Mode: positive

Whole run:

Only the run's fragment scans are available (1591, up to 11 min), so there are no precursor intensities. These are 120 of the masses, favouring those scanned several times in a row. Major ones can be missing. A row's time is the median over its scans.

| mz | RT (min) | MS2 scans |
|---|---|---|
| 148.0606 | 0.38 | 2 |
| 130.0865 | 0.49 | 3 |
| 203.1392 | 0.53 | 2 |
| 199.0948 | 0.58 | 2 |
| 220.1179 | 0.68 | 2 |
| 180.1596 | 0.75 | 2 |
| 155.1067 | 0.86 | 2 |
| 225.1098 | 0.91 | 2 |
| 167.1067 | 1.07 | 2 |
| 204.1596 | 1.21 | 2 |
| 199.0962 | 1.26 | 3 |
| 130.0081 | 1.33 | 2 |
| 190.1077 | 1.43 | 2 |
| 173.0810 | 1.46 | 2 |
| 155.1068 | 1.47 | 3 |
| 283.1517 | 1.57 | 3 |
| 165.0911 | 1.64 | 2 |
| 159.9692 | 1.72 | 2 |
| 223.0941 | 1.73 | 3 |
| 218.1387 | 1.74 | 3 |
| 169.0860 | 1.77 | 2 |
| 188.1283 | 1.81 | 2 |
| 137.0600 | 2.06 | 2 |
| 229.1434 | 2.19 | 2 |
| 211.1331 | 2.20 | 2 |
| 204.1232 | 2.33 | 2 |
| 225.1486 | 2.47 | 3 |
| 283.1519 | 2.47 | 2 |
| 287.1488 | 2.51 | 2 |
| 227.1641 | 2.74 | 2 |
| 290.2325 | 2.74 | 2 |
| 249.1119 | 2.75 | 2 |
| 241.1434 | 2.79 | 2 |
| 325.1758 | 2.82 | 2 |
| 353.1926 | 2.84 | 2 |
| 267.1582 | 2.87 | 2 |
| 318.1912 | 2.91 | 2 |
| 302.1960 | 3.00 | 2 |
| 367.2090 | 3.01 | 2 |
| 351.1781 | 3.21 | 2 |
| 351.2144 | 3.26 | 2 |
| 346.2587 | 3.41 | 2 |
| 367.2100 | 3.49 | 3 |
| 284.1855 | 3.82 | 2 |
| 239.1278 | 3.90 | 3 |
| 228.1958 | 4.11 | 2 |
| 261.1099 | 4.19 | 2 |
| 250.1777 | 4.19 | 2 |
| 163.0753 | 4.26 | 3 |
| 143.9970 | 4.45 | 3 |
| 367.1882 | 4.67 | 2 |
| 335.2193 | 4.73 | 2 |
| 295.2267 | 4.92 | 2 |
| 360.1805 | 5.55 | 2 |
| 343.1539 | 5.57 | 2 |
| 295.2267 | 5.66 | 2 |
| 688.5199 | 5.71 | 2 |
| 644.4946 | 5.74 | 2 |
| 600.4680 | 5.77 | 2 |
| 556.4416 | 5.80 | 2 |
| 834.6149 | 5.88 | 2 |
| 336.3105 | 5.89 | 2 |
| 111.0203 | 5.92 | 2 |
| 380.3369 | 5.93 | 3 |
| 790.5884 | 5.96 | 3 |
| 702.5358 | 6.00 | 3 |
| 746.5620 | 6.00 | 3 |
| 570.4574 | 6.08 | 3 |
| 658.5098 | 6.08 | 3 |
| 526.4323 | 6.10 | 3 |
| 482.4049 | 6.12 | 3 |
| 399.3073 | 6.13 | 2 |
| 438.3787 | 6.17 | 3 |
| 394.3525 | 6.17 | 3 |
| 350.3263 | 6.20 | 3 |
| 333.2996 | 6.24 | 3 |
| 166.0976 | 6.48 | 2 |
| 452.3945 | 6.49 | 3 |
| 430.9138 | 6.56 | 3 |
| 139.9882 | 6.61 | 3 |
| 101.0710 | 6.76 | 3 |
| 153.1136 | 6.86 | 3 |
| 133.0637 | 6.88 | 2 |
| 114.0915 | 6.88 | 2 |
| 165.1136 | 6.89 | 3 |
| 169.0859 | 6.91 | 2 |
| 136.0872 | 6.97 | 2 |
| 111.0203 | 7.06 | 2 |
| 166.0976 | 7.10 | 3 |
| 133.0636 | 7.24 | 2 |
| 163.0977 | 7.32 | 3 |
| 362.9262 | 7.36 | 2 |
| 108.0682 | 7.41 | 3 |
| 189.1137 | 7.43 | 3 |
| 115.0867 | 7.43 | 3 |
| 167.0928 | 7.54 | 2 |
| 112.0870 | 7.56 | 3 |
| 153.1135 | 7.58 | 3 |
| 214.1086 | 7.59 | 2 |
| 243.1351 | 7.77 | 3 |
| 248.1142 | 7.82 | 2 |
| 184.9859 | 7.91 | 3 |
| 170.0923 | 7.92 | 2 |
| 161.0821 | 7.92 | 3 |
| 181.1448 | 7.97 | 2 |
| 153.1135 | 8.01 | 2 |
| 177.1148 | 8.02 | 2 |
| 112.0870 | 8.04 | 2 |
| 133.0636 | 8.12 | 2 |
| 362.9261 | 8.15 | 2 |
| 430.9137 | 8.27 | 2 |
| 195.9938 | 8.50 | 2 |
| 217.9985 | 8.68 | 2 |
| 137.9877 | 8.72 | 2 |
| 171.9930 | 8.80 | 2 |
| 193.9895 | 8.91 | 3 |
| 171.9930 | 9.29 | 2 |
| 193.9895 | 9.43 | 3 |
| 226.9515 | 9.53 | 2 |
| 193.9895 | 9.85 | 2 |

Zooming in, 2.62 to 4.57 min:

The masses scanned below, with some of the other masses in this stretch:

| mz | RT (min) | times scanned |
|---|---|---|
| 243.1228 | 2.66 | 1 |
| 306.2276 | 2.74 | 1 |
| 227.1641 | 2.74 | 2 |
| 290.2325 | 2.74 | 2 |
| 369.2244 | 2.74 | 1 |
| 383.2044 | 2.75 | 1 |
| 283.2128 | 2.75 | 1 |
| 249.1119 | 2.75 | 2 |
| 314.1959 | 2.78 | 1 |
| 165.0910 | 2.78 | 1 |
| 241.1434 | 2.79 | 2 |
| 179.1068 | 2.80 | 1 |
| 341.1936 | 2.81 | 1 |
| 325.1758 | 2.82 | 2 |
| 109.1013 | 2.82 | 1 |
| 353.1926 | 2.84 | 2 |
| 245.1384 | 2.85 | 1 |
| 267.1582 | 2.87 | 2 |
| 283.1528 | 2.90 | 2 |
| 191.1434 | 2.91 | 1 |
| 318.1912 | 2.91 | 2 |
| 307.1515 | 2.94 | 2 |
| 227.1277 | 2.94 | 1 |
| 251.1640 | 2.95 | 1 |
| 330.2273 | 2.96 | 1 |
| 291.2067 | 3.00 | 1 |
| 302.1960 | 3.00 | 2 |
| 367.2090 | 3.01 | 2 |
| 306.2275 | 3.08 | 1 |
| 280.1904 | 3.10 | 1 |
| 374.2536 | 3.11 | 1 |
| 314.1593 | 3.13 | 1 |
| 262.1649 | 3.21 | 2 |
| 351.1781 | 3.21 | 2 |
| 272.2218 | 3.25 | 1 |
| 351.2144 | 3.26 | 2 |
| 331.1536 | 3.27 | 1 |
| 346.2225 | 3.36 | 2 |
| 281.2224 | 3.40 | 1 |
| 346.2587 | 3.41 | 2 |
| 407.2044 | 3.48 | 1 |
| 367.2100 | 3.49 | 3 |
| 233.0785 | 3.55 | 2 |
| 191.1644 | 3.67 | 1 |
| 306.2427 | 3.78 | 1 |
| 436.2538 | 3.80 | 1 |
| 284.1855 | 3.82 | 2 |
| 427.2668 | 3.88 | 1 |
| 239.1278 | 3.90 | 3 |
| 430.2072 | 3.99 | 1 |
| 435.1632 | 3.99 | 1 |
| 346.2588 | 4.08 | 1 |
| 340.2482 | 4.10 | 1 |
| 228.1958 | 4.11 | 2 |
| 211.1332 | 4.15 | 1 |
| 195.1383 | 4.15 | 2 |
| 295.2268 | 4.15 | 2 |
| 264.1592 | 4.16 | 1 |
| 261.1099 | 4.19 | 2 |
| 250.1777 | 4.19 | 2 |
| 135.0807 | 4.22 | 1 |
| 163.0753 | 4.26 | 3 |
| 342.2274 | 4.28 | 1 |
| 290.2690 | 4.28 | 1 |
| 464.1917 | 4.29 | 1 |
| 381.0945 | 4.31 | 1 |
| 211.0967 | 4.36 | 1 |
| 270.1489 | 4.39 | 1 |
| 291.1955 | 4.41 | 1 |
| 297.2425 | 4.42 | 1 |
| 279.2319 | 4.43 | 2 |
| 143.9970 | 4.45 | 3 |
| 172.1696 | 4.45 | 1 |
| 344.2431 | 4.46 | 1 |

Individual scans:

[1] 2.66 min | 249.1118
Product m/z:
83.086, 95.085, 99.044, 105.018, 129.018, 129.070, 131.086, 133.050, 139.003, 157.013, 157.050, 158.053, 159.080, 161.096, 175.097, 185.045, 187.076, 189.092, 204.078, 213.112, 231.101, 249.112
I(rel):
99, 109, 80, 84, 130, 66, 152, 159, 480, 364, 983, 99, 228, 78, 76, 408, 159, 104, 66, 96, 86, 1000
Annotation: Tentative composition C14H17O4+.
Assigned peaks:
- 83.086 C6H11+
- 95.085 C7H11+
- 99.044 C5H7O2+
- 105.018 C3H5O4+
- 129.018 C5H5O4+
- 129.070 C10H9+
- 131.086 C10H11+
- 133.050 C5H9O4+
- 157.050 C7H9O4+ (loss of C7H8)
- 159.080 C11H11O+ (loss of C3H6O3)
- 161.096 C11H13O+ (loss of C3H4O3)
- 187.076 C12H11O2+ (loss of C2H6O2)
- 189.092 C12H13O2+ (loss of C2H4O2)
- 231.101 C14H15O3+ (loss of H2O)
- 249.112 C14H17O4+ precursor

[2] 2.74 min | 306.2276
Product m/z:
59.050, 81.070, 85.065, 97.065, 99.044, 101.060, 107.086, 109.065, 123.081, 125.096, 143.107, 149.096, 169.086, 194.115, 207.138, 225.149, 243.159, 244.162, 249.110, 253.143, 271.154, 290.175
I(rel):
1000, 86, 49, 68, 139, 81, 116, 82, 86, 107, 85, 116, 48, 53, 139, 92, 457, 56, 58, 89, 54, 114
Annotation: Tentative composition C15H32NO5+.
Assigned peaks:
- 59.050 C3H7O+
- 81.070 C6H9+
- 85.065 C5H9O+
- 97.065 C6H9O+
- 99.044 C5H7O2+
- 101.060 C5H9O2+
- 107.086 C8H11+
- 109.065 C7H9O+
- 123.081 C8H11O+
- 125.096 C8H13O+
- 143.107 C8H15O2+
- 149.096 C10H13O+
- 207.138 C13H19O2+
- 225.149 C13H21O3+
- 243.159 C13H23O4+

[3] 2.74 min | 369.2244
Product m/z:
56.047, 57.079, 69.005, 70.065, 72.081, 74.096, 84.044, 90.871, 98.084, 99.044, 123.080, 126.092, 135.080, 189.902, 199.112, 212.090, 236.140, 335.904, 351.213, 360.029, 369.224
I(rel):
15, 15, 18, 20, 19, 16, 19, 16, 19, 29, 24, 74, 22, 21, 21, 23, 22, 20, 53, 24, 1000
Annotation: Losses from the precursor: H2O to 351.213. By mass alone: 135.080 C9H11O+, 126.092 C7H12NO+, 123.080 C8H11O+, 99.044 C5H7O2+, 84.044 C4H6NO+, 74.096 C4H12N+, 72.081 C4H10N+, 70.065 C4H8N+. Possible markers: 84.044 (glutamate or glutamine fragment), 70.065 (proline immonium). No confident formula. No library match.

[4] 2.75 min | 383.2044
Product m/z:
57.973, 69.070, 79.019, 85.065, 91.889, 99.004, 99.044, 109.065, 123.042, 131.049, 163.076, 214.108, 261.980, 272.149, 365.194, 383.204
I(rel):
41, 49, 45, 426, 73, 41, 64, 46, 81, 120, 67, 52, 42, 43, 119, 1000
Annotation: Losses from the precursor: H2O to 365.194. By mass alone: 109.065 C7H9O+, 99.044 C5H7O2+, 85.065 C5H9O+, 69.070 C5H9+. Tentative formulas, best first: C18H32NaO7+ 0.49. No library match.

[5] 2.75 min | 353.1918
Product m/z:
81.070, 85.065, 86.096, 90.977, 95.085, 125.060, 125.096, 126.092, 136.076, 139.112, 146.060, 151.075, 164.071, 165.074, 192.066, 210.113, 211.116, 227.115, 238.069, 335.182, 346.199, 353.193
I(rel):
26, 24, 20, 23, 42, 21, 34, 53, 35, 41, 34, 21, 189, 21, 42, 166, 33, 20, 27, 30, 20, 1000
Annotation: Level 4: C14H28N2O8 | [M+H]+.
Assigned peaks:
- 81.070 C6H9+
- 85.065 C5H9O+
- 86.096 C5H12N+
- 95.085 C7H11+
- 125.060 C7H9O2+
- 125.096 C8H13O+
- 126.092 C7H12NO+
- 136.076 C8H10NO+
- 139.112 C9H15O+
- 146.060 C9H8NO+
- 151.075 C9H11O2+
- 164.071 C9H10NO2+
- 192.066 C10H10NO3+
- 210.113 C11H16NO3+
- 227.115 C11H17NO4+•
- 335.182 C14H27N2O7+ (loss of H2O)
- 353.193 C14H29N2O8+ precursor

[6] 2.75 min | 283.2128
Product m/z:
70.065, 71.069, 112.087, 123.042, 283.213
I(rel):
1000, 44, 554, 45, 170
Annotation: Tentative formulas, best first: C14H27N4O2+ 0.66. Top candidate: [M+H]+ of C14H26N4O2. Under C14H27N4O2+: assigned ions: 112.087 C5H10N3+, 70.065 C4H8N+. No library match.

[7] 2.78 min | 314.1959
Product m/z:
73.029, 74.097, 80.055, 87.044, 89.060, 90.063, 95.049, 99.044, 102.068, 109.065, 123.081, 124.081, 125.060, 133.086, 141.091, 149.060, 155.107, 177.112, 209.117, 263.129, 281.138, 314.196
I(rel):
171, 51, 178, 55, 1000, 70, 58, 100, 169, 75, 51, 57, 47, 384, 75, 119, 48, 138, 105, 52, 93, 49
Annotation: Ion C16H28NO5+, likely [M+NH4]+ of C16H24O5; structure open.
Assigned peaks:
- 73.029 C3H5O2+
- 87.044 C4H7O2+
- 89.060 C4H9O2+
- 95.049 C6H7O+
- 99.044 C5H7O2+
- 109.065 C7H9O+
- 123.081 C8H11O+
- 125.060 C7H9O2+
- 133.086 C6H13O3+
- 141.091 C8H13O2+
- 149.060 C9H9O2+
- 155.107 C9H15O2+
- 177.112 C8H17O4+
- 209.117 C12H17O3+
- 314.196 C16H28NO5+ precursor

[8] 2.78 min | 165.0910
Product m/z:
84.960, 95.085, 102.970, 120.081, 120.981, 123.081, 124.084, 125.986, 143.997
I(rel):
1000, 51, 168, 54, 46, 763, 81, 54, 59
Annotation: Composition C10H13O2+; not identified further. Much of the strong signal is not assigned to this ion.

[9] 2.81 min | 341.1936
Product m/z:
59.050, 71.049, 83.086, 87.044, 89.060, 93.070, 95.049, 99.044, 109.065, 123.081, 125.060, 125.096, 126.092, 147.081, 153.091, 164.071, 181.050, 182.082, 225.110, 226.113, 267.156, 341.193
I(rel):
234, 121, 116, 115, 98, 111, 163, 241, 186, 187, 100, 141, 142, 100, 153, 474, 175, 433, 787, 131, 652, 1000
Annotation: Ion C16H30NaO6+, likely [M+Na]+ of C16H30O6; structure open. A better scan would help confirm this.
Assigned peaks:
- 59.050 C3H7O+
- 71.049 C4H7O+
- 83.086 C6H11+
- 87.044 C4H7O2+
- 89.060 C4H9O2+
- 93.070 C7H9+
- 95.049 C6H7O+
- 99.044 C5H7O2+
- 109.065 C7H9O+
- 123.081 C8H11O+
- 125.060 C7H9O2+
- 125.096 C8H13O+
- 147.081 C10H11O+
- 153.091 C9H13O2+
- 225.110 C10H18NaO4+
- 267.156 C13H24NaO4+ (loss of C3H6O2)
- 341.193 C16H30NaO6+ precursor

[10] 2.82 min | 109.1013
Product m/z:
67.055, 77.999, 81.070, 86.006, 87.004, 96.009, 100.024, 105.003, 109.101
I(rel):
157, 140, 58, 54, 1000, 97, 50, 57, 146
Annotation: Composition C8H13+; not identified further. A better scan would help confirm this. Much of the strong signal is not assigned to this ion.

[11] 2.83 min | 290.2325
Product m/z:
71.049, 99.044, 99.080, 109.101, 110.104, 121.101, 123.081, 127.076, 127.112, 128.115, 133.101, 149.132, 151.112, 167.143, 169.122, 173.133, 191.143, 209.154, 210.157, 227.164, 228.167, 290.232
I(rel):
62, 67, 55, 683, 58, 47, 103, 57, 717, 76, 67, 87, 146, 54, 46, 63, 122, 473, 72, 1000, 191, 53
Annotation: Ion C15H32NO4+, likely [M+NH4]+ of C15H28O4; structure open.
Assigned peaks:
- 71.049 C4H7O+
- 99.044 C5H7O2+
- 99.080 C6H11O+
- 109.101 C8H13+
- 121.101 C9H13+
- 123.081 C8H11O+
- 127.076 C7H11O2+
- 127.112 C8H15O+
- 133.101 C10H13+
- 149.132 C11H17+
- 151.112 C10H15O+
- 173.133 C13H17+
- 191.143 C13H19O+
- 209.154 C13H21O2+
- 227.164 C13H23O3+
- 290.232 C15H32NO4+ precursor

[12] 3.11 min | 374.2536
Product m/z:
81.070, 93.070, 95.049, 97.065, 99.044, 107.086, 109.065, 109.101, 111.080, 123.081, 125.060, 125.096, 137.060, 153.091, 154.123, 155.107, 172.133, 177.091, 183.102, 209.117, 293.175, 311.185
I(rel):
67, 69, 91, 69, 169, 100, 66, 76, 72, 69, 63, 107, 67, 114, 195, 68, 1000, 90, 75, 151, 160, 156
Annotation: Composition C19H36NO6+; not identified further.
Assigned peaks:
- 81.070 C6H9+
- 93.070 C7H9+
- 95.049 C6H7O+
- 97.065 C6H9O+
- 99.044 C5H7O2+
- 107.086 C8H11+
- 109.065 C7H9O+
- 109.101 C8H13+
- 111.080 C7H11O+
- 123.081 C8H11O+
- 125.060 C7H9O2+
- 125.096 C8H13O+
- 137.060 C8H9O2+
- 153.091 C9H13O2+
- 154.123 C9H16NO+
- 155.107 C9H15O2+
- 172.133 C9H18NO2+
- 177.091 C11H13O2+
- 183.102 C10H15O3+
- 293.175 C17H25O4+
- 311.185 C17H27O5+

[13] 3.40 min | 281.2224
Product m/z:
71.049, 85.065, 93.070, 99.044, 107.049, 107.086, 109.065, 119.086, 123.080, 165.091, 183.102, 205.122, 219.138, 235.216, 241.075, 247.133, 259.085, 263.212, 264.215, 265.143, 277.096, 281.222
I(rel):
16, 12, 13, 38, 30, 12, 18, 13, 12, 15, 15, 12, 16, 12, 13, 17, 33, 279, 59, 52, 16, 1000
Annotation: Composition C16H29N2O2+; not identified further.
Assigned peaks:
- 71.049 C4H7O+
- 85.065 C5H9O+
- 93.070 C7H9+
- 99.044 C5H7O2+
- 107.049 C7H7O+
- 107.086 C8H11+
- 109.065 C7H9O+
- 119.086 C9H11+
- 123.080 C8H11O+
- 165.091 C10H13O2+
- 235.216 C15H27N2+ (loss of CH2O2)
- 263.212 C16H27N2O+ (loss of H2O)
- 281.222 C16H29N2O2+ precursor

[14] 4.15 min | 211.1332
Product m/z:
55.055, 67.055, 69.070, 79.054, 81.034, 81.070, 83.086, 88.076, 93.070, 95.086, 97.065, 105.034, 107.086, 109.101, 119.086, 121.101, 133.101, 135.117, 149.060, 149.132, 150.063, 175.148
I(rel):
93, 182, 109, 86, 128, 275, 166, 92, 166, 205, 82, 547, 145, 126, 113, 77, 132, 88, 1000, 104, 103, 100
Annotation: Composition C12H19O3+; not identified further.
Assigned peaks:
- 55.055 C4H7+
- 67.055 C5H7+
- 69.070 C5H9+
- 79.054 C6H7+
- 81.034 C5H5O+
- 81.070 C6H9+
- 83.086 C6H11+
- 93.070 C7H9+
- 95.086 C7H11+
- 97.065 C6H9O+
- 105.034 C7H5O+
- 107.086 C8H11+
- 109.101 C8H13+
- 119.086 C9H11+ (loss of C3H8O3)
- 121.101 C9H13+ (loss of C3H6O3)
- 133.101 C10H13+ (loss of C2H6O3)
- 135.117 C10H15+ (loss of C2H4O3)
- 149.060 C9H9O2+
- 149.132 C11H17+ (loss of CH2O3)

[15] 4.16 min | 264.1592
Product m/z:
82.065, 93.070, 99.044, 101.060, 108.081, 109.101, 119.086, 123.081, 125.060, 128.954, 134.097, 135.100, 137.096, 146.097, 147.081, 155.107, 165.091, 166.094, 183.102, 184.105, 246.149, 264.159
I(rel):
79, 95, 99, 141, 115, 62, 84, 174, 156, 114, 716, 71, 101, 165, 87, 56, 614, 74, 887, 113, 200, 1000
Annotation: Composition C15H22NO3+; not identified further.
Assigned peaks:
- 82.065 C5H8N+
- 93.070 C7H9+
- 99.044 C5H7O2+
- 101.060 C5H9O2+
- 108.081 C7H10N+
- 109.101 C8H13+
- 119.086 C9H11+
- 123.081 C8H11O+
- 125.060 C7H9O2+
- 134.097 C9H12N+
- 137.096 C9H13O+
- 146.097 C10H12N+
- 147.081 C10H11O+
- 155.107 C9H15O2+
- 165.091 C10H13O2+ (loss of C5H9NO)
- 183.102 C10H15O3+ (loss of C5H7N)
- 246.149 C15H20NO2+ (loss of H2O)
- 264.159 C15H22NO3+ precursor

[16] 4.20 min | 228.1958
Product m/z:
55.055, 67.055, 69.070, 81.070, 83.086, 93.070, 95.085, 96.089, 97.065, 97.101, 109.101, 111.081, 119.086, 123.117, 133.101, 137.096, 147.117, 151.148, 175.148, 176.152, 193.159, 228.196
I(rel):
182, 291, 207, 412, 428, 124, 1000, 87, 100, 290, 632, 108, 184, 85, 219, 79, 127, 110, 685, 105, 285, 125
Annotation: Composition C13H26NO2+; not identified further. Likely class: Fatty Acyls.
Assigned peaks:
- 55.055 C4H7+
- 67.055 C5H7+
- 69.070 C5H9+
- 81.070 C6H9+
- 83.086 C6H11+
- 93.070 C7H9+
- 95.085 C7H11+
- 97.065 C6H9O+
- 97.101 C7H13+
- 109.101 C8H13+
- 111.081 C7H11O+
- 119.086 C9H11+
- 123.117 C9H15+
- 133.101 C10H13+
- 147.117 C11H15+
- 151.148 C11H19+ (loss of C2H7NO2)
- 175.148 C13H19+ (loss of 2 H2O + NH3)
- 193.159 C13H21O+ (loss of H2O + NH3)
- 228.196 C13H26NO2+ precursor

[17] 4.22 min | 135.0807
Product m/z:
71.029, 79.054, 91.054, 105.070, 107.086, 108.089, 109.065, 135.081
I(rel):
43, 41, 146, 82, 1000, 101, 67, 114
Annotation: Composition C9H11O+; not identified further. Likely class: Benzene and substituted derivatives.
Assigned peaks:
- 79.054 C6H7+ (loss of C3H4O)
- 91.054 C7H7+ (loss of C2H4O)
- 105.070 C8H9+ (loss of CH2O)
- 107.086 C8H11+ (loss of CO)
- 109.065 C7H9O+ (loss of C2H2)
- 135.081 C9H11O+ precursor

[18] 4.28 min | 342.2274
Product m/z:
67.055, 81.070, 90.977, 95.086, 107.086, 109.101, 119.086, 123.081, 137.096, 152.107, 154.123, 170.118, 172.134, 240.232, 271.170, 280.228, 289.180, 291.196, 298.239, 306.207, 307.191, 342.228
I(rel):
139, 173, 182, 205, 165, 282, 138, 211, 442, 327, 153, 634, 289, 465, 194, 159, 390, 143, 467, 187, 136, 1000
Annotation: Tentative composition C18H32NO5+.
Assigned peaks:
- 67.055 C5H7+
- 81.070 C6H9+
- 95.086 C7H11+
- 107.086 C8H11+
- 109.101 C8H13+
- 119.086 C9H11+
- 123.081 C8H11O+
- 137.096 C9H13O+
- 152.107 C9H14NO+
- 154.123 C9H16NO+
- 170.118 C9H16NO2+
- 172.134 C9H18NO2+
- 240.232 C15H30NO+
- 271.170 C18H23O2+
- 289.180 C18H25O3+ (loss of 2 H2O + NH3)
- 298.239 C17H32NO3+ (loss of CO2)
- 306.207 C18H28NO3+ (loss of 2 H2O)
- 307.191 C18H27O4+ (loss of H2O + NH3)
- 342.228 C18H32NO5+ precursor

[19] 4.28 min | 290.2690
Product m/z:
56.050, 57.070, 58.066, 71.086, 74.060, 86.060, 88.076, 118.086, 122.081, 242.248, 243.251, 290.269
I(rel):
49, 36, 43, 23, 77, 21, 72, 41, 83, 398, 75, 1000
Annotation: Composition C16H36NO3+; not identified further.
Assigned peaks:
- 56.050 C3H6N+
- 57.070 C4H9+
- 58.066 C3H8N+
- 71.086 C5H11+
- 74.060 C3H8NO+
- 86.060 C4H8NO+
- 88.076 C4H10NO+
- 118.086 C5H12NO2+
- 122.081 C4H12NO3+
- 242.248 C15H32NO+ (loss of CH4O2)
- 290.269 C16H36NO3+ precursor

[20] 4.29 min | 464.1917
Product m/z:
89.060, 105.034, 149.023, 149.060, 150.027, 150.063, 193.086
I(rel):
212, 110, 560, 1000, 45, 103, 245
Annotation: Ion C23H30NO9+, likely [M+NH4]+ of C23H26O9; structure open. Likely class: Benzene and substituted derivatives.
Assigned peaks:
- 89.060 C4H9O2+
- 105.034 C7H5O+
- 149.023 C8H5O3+
- 149.060 C9H9O2+
- 193.086 C11H13O3+
Chance of each structure for C23H26O9 [M+NH4]+:
- O=C(OCCOCCOC(=O)c1ccccc1C(=O)OCCOCCO)c1ccccc1 (in silico) 23%
- none of these 77%

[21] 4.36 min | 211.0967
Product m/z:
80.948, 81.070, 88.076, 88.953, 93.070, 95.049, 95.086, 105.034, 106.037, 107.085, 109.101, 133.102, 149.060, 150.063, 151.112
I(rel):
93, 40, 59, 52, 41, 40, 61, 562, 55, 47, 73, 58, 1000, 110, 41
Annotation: Ion C11H15O4+, likely [M+H]+ of C11H14O4; structure open.
Assigned peaks:
- 81.070 C6H9+
- 93.070 C7H9+
- 95.049 C6H7O+
- 95.086 C7H11+
- 105.034 C7H5O+
- 107.085 C8H11+
- 109.101 C8H13+
- 133.102 C10H13+ (loss of CH2O4)
- 149.060 C9H9O2+ (loss of C2H6O2)
Chance of each structure for C11H14O4 [M+H]+:
- 2-(2-Hydroxyethoxy)ethyl benzoate, O=C(OCCOCCO)c1ccccc1 51%
- none of these 49%

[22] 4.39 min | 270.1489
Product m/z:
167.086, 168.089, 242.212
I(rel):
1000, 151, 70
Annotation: Composition C17H20NO2+; not identified further.
Assigned peaks:
- 167.086 C13H11+

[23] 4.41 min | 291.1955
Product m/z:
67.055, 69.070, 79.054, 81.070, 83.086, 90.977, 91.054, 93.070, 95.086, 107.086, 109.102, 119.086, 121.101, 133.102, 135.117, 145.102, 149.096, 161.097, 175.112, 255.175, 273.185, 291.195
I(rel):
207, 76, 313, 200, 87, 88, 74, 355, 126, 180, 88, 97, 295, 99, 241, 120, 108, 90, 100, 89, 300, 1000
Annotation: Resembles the [M+H-H2O]+ spectrum of FA 18:3;O (m/z 277.2162); the precursor differs by +O -H2. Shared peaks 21, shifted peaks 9. Ion formula C18H27O3+. Most simply CH2 oxidized to a carbonyl, position undetermined. The link is tentative.
Assigned peaks:
- 67.055 C5H7+
- 69.070 C5H9+
- 79.054 C6H7+
- 81.070 C6H9+
- 83.086 C6H11+
- 91.054 C7H7+
- 93.070 C7H9+
- 95.086 C7H11+
- 107.086 C8H11+
- 109.102 C8H13+
- 119.086 C9H11+
- 121.101 C9H13+
- 133.102 C10H13+
- 135.117 C10H15+
- 145.102 C11H13+
- 149.096 C10H13O+
- 161.097 C11H13O+
- 175.112 C12H15O+
- 255.175 C18H23O+ (loss of 2 H2O)
- 273.185 C18H25O2+ (loss of H2O)
- 291.195 C18H27O3+ precursor

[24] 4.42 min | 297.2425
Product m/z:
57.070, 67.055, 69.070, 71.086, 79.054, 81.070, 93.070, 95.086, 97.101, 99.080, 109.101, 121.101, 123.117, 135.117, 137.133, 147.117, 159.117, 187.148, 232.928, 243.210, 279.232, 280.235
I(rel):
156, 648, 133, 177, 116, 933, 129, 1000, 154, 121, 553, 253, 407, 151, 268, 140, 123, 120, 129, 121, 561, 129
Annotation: Composition C18H33O3+; not identified further.
Assigned peaks:
- 57.070 C4H9+
- 67.055 C5H7+
- 69.070 C5H9+
- 71.086 C5H11+
- 79.054 C6H7+
- 81.070 C6H9+
- 93.070 C7H9+
- 95.086 C7H11+
- 97.101 C7H13+
- 99.080 C6H11O+
- 109.101 C8H13+
- 121.101 C9H13+
- 123.117 C9H15+
- 135.117 C10H15+
- 137.133 C10H17+
- 147.117 C11H15+
- 159.117 C12H15+
- 243.210 C18H27+ (loss of 3 H2O)
- 279.232 C18H31O2+ (loss of H2O)

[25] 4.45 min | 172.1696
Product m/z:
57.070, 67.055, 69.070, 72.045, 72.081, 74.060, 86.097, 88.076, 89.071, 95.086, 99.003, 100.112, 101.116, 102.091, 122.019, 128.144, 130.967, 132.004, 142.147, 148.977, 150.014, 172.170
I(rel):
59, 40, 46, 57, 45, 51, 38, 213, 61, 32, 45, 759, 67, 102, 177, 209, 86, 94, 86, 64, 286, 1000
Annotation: Ion C10H22NO+, likely [M+H]+ of C10H21NO; structure open.
Assigned peaks:
- 57.070 C4H9+
- 67.055 C5H7+
- 69.070 C5H9+
- 72.045 C3H6NO+
- 72.081 C4H10N+
- 74.060 C3H8NO+ (loss of C7H14)
- 86.097 C5H12N+ (loss of C5H10O)
- 88.076 C4H10NO+ (loss of C6H12)
- 95.086 C7H11+
- 100.112 C6H14N+ (loss of C4H8O)
- 102.091 C5H12NO+ (loss of C5H10)
- 128.144 C8H18N+ (loss of C2H4O)
- 172.170 C10H22NO+ precursor
Chance of each structure for C10H21NO [M+H]+:
- N,N-Dimethyloctanamide, CCCCCCCC(=O)N(C)C 8%
- N-pentylpentanamide, CCCCCNC(=O)CCCC 5%
- Decanamide, CCCCCCCCCC(N)=O 5%
- none of these 82%

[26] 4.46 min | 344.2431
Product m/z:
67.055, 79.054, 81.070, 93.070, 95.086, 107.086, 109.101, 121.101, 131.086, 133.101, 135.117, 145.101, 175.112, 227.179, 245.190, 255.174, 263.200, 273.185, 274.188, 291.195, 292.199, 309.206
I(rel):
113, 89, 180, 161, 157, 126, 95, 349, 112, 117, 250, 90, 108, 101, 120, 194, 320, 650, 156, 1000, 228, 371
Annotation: Ion C18H34NO5+, likely [M+NH4]+ of C18H30O5; structure open.
Assigned peaks:
- 67.055 C5H7+
- 79.054 C6H7+
- 81.070 C6H9+
- 93.070 C7H9+
- 95.086 C7H11+
- 107.086 C8H11+
- 109.101 C8H13+
- 121.101 C9H13+
- 131.086 C10H11+
- 133.101 C10H13+
- 135.117 C10H15+
- 145.101 C11H13+
- 175.112 C12H15O+
- 227.179 C17H23+
- 245.190 C17H25O+
- 255.174 C18H23O+
- 263.200 C17H27O2+
- 273.185 C18H25O2+
- 291.195 C18H27O3+ (loss of 2 H2O + NH3)
- 309.206 C18H29O4+ (loss of H2O + NH3)

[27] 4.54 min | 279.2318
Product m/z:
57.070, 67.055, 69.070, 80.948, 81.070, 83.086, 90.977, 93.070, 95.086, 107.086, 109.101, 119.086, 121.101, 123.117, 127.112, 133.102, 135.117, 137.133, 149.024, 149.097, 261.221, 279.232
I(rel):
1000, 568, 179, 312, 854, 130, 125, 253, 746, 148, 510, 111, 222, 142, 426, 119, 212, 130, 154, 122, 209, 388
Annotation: Composition C18H31O2+; not identified further.
Assigned peaks:
- 57.070 C4H9+
- 67.055 C5H7+
- 69.070 C5H9+
- 81.070 C6H9+
- 83.086 C6H11+
- 93.070 C7H9+
- 95.086 C7H11+
- 107.086 C8H11+
- 109.101 C8H13+
- 119.086 C9H11+
- 121.101 C9H13+
- 123.117 C9H15+
- 127.112 C8H15O+
- 133.102 C10H13+
- 135.117 C10H15+
- 137.133 C10H17+
- 149.097 C10H13O+
- 261.221 C18H29O+ (loss of H2O)
- 279.232 C18H31O2+ precursor

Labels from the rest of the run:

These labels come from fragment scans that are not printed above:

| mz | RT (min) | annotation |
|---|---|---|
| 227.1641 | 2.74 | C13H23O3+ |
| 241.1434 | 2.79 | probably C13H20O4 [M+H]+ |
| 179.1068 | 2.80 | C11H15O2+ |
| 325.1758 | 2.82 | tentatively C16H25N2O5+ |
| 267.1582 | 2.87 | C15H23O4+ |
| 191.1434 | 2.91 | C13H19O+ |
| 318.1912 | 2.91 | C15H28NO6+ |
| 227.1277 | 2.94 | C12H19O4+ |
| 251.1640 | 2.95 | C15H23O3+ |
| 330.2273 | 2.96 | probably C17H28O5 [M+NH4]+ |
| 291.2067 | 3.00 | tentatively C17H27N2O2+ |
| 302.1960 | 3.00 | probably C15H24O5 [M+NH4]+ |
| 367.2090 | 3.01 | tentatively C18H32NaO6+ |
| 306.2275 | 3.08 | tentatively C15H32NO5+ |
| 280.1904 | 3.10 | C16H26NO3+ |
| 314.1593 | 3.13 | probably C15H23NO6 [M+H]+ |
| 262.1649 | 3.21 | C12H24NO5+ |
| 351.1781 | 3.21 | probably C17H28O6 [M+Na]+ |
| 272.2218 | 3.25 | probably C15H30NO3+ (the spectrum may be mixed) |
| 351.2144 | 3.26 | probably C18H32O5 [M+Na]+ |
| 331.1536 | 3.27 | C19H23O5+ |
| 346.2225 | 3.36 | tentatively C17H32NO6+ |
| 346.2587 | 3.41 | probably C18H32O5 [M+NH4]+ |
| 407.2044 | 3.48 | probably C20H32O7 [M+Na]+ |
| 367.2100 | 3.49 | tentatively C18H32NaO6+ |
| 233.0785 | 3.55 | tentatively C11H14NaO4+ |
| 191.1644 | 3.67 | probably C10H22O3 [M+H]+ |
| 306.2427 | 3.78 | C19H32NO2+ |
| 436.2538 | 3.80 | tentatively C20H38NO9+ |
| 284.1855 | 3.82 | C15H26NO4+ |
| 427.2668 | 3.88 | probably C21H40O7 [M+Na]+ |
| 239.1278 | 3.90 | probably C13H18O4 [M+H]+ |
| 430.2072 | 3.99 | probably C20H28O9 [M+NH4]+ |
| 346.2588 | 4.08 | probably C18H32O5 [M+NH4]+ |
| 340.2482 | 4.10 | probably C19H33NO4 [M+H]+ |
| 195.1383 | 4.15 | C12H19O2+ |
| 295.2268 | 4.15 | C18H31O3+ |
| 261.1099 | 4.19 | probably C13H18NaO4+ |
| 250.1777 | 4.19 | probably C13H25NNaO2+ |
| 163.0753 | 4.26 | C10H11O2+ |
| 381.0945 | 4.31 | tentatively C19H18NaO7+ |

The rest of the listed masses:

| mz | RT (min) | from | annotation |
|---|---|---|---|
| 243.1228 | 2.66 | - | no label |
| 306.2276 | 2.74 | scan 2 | tentatively C15H32NO5+ |
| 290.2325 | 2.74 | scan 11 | probably C15H28O4 [M+NH4]+ |
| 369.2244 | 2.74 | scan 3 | no label |
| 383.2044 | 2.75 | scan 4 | no label |
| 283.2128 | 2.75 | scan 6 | no label |
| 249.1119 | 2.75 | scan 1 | tentatively C14H17O4+ |
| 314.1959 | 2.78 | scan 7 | probably C16H24O5 [M+NH4]+ |
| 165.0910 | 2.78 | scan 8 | probably C10H13O2+ (the spectrum may be mixed) |
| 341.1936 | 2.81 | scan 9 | probably C16H30O6 [M+Na]+ |
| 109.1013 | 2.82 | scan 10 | probably C8H13+ (the spectrum may be mixed) |
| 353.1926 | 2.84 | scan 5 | probably C14H28N2O8 [M+H]+ |
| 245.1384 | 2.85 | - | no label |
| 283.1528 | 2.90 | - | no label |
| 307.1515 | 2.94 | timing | probably [M+Na]+ of the molecule that gives 302.1960 (C15H24O5) |
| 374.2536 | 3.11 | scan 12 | C19H36NO6+ |
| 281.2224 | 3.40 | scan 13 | C16H29N2O2+ |
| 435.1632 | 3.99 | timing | probably [M+Na]+ of the molecule that gives 430.2072 (C20H28O9) |
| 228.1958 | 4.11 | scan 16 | C13H26NO2+ |
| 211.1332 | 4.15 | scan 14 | C12H19O3+ |
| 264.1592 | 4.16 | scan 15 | C15H22NO3+ |
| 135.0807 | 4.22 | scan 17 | C9H11O+ |
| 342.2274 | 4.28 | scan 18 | tentatively C18H32NO5+ |
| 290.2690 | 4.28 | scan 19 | C16H36NO3+ |
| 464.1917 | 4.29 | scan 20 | probably C23H26O9 [M+NH4]+ |
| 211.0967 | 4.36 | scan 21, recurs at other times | probably C11H14O4 [M+H]+ (perhaps background, or a peak's tail) |
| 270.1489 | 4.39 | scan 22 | C17H20NO2+ |
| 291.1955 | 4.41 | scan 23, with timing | probably [M+H-2H2O]+ of the molecule that gives 344.2431 (C18H30O5) |
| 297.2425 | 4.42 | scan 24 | C18H33O3+ |
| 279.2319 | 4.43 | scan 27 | C18H31O2+ |
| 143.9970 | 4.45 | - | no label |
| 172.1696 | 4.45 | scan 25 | probably C10H21NO [M+H]+ |
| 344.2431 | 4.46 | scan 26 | probably C18H30O5 [M+NH4]+ |

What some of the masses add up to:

- At 3.00 min, 2 masses probably come from one molecule, C15H24O5: 302.1960 [M+NH4]+ and 307.1515 [M+Na]+.
- At 3.99 min, 2 masses probably come from one molecule, C20H28O9: 430.2072 [M+NH4]+ and 435.1632 [M+Na]+.
- At 4.46 min, 2 masses probably come from one molecule, C18H30O5: 344.2431 [M+NH4]+ and 291.1955 [M+H-2H2O]+.